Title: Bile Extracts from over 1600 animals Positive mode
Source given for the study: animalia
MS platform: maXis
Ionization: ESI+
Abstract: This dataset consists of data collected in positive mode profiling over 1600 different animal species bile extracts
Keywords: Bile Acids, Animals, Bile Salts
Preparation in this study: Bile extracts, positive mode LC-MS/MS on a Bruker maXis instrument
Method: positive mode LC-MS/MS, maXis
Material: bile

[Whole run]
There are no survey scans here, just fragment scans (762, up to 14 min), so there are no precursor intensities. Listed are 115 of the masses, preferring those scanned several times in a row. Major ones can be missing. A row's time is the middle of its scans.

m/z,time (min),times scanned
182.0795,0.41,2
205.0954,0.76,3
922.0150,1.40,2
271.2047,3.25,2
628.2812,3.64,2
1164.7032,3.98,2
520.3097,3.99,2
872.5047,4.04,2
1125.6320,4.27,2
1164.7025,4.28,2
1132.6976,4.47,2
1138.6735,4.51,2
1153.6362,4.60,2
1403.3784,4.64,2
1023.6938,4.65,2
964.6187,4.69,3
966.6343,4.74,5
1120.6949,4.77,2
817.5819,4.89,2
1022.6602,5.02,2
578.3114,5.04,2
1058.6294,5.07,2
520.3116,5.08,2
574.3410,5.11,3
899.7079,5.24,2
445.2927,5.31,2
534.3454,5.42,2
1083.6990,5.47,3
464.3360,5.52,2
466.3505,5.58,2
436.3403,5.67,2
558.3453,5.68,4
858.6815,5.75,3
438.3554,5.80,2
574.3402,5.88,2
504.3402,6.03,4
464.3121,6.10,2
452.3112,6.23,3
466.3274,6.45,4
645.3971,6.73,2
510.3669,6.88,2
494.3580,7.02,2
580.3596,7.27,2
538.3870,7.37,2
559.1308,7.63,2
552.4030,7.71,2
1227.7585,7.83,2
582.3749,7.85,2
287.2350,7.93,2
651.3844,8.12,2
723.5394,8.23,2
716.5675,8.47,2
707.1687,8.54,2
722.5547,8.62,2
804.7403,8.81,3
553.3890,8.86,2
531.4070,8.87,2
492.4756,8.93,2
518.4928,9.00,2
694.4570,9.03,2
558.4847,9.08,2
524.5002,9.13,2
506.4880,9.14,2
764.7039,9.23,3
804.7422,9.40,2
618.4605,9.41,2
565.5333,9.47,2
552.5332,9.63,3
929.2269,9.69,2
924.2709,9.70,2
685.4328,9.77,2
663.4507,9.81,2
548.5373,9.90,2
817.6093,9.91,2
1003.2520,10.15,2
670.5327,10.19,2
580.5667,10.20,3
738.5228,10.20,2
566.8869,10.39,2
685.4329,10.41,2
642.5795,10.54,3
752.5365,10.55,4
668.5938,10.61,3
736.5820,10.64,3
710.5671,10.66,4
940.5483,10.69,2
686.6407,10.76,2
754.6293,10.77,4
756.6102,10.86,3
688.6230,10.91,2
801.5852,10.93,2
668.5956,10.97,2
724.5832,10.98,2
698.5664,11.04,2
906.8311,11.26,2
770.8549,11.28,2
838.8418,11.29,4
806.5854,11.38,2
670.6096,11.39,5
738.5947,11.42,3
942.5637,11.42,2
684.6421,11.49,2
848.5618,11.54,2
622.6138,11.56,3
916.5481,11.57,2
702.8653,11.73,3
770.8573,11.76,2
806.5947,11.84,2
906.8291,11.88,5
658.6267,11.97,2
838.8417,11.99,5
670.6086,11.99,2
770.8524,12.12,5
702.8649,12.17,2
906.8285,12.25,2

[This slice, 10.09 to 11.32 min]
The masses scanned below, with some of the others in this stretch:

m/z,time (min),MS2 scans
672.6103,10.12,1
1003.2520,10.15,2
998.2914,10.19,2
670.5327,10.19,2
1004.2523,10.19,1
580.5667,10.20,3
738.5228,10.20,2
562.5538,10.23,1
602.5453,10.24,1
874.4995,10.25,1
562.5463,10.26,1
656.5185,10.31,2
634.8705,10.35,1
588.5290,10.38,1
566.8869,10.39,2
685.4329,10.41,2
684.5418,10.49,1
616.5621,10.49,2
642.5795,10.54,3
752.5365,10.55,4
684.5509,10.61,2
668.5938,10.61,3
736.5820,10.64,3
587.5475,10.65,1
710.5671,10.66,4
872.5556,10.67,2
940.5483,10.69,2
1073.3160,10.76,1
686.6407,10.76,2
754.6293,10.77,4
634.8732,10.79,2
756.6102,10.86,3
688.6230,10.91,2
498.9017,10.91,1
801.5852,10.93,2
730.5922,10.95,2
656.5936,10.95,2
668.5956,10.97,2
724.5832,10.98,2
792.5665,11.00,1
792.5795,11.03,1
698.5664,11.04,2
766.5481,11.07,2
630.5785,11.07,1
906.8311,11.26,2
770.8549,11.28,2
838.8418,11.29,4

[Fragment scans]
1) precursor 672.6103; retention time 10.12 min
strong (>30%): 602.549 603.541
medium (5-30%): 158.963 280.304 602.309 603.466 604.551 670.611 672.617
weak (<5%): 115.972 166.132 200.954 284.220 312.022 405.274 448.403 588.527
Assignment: Tentative formulas, best first: C40H82NO6+ 0.40.

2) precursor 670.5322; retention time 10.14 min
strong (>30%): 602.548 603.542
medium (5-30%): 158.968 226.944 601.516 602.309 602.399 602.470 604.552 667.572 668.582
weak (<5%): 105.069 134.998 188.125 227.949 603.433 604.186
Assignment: Reads as inorganic or metal-containing ion. A better scan would help confirm this. Confidence 0.72.

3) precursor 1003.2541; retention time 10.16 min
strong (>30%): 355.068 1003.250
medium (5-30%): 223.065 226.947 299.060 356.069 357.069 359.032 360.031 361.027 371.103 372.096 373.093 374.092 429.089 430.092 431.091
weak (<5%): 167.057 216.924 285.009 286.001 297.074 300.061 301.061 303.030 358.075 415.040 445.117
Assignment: Reads as siloxane background ion. Confidence 0.95.

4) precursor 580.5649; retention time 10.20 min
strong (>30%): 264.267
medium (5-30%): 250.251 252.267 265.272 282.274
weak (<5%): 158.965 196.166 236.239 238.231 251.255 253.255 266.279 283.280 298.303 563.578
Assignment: Lipid: Cer 18:1;O2/19:0 (C37H73NO3, [M+H]+).
Peak assignments:
m/z 264.267 C18H34N+
m/z 252.267 C17H34N+
m/z 250.251 C17H32N+

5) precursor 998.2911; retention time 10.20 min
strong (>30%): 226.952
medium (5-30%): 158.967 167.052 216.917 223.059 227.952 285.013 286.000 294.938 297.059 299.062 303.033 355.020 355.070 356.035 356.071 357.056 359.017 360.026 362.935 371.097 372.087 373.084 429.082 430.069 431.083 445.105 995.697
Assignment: Reads as siloxane background ion. A better scan would help confirm this. Confidence 0.93.

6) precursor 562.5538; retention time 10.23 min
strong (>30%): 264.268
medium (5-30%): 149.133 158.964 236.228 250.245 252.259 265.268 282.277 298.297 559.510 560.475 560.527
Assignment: The fragments point to ceramide: Cer 18:1;O2/19:0, C37H73NO3, [M+H-H2O]+.
Peak assignments:
m/z 282.277 C18H36NO+
m/z 264.268 C18H34N+

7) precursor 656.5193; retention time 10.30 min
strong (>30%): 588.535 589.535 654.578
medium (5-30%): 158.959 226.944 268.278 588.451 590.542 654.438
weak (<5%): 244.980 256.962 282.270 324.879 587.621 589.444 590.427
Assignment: Reads as inorganic or metal-containing ion. Confidence 0.80.

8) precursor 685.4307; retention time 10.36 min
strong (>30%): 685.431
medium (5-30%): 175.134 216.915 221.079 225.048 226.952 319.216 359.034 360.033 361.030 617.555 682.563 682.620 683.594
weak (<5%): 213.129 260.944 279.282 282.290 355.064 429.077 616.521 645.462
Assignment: Reads as siloxane background ion. A better scan would help confirm this. Confidence 0.93.

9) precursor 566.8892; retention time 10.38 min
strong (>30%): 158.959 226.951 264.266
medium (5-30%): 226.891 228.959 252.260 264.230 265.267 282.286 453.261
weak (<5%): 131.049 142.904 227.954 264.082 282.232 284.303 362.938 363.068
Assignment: Reads as salt cluster ion. A better scan would help confirm this. Confidence 0.76.

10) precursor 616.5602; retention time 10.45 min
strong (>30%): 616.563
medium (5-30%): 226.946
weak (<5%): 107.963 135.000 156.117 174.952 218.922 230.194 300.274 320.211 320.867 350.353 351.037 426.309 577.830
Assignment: Tentative composition C40H74NO3+. A better scan would help confirm this.

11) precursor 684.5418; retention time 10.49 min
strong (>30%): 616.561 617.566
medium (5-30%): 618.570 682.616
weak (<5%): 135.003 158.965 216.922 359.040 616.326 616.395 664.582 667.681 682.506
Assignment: Reads as inorganic or metal-containing ion. Confidence 0.80.

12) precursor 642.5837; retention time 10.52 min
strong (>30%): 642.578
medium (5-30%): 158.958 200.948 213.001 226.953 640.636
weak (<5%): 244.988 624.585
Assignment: Tentative composition C42H76NO3+. A better scan would help confirm this.

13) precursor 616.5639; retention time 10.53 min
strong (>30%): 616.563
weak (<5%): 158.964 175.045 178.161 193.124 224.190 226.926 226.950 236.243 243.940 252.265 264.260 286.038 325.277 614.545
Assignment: Tentative composition C40H74NO3+. A better scan would help confirm this.

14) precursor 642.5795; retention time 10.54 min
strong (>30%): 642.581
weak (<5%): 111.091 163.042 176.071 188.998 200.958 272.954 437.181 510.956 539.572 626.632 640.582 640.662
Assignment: Tentative composition C42H76NO3+. A better scan would help confirm this.

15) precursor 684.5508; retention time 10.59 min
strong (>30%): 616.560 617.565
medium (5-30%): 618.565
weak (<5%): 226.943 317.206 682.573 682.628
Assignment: Reads as inorganic or metal-containing ion. Confidence 0.80.

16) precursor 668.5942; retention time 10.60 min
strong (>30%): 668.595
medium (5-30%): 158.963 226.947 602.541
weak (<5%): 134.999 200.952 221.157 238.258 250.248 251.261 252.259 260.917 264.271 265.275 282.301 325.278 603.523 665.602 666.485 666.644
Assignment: Tentative composition C44H78NO3+. A better scan would help confirm this.

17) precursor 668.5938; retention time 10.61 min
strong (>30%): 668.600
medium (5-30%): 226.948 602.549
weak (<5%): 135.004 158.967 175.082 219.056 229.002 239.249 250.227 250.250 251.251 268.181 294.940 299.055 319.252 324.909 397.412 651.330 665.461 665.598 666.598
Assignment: Tentative composition C44H78NO3+. A better scan would help confirm this.

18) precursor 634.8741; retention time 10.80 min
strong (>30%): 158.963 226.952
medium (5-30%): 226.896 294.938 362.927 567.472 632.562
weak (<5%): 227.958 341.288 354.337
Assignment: Reads as salt cluster ion. Confidence 0.80.

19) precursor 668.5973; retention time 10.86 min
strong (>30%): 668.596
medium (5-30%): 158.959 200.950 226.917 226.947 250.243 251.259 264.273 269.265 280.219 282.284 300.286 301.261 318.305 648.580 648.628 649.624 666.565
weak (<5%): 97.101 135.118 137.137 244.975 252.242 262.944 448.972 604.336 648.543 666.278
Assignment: By mass alone: 135.118 C10H15+, 97.101 C7H13+.

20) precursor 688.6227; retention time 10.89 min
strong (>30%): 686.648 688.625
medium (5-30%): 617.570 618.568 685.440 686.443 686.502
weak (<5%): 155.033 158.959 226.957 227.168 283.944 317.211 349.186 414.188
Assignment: Reads as inorganic or metal-containing ion. A better scan would help confirm this. Confidence 0.75.

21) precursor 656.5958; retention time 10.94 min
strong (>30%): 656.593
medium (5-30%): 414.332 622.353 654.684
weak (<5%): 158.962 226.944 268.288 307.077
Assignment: Tentative composition C41H79NNaO3+. This ion alone may not settle the call.

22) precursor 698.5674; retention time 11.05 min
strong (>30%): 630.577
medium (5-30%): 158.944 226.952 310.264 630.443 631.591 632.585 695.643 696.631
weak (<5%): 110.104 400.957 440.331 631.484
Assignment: Reads as inorganic or metal-containing ion. Confidence 0.80.

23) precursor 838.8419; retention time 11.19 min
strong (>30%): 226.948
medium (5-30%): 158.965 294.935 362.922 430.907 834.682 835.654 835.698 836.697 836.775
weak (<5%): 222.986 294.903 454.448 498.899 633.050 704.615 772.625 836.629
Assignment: Reads as salt cluster ion. Confidence 0.89.

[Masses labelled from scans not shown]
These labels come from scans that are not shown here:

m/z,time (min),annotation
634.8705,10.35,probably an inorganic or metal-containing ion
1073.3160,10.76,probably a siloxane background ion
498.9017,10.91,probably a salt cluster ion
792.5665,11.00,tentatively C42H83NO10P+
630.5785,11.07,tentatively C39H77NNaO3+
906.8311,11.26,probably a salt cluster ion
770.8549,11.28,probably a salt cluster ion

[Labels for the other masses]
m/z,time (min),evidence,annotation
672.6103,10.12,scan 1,unknown
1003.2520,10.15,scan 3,probably a siloxane background ion
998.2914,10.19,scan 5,probably a siloxane background ion
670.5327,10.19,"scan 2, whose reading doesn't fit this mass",unknown
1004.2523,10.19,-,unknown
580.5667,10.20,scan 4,"Cer 18:1;O2/19:0, C37H73NO3 [M+H]+"
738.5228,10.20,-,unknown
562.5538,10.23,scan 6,"Cer 18:1;O2/19:0, C37H73NO3 [M+H-H2O]+"
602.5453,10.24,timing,probably [M+Na]+ of the molecule that gives 580.5667 (Cer 18:1;O2/19:0)
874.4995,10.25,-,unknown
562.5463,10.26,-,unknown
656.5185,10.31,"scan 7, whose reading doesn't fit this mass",unknown
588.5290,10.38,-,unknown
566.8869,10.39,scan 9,probably a salt cluster ion
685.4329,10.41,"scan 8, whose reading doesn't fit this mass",unknown
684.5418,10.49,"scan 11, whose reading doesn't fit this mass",unknown
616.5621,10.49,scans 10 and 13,tentatively C40H74NO3+
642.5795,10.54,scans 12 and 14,tentatively C42H76NO3+
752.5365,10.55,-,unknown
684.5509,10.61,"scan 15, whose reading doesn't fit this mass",unknown
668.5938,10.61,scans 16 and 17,tentatively C44H78NO3+
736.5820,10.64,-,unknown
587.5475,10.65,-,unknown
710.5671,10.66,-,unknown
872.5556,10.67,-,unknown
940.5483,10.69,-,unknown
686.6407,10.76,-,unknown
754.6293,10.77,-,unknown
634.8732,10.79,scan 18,probably a salt cluster ion
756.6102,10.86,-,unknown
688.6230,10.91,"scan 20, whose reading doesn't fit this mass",unknown
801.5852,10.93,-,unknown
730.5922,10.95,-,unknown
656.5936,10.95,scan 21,tentatively C41H79NNaO3+
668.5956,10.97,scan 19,unknown
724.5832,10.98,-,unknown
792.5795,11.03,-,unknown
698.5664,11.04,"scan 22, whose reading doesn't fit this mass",unknown
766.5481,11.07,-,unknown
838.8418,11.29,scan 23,probably a salt cluster ion

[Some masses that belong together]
- At 10.20 min, 2 masses probably come from one molecule, Cer 18:1;O2/19:0 (C37H73NO3): 580.5667 [M+H]+ and 602.5453 [M+Na]+.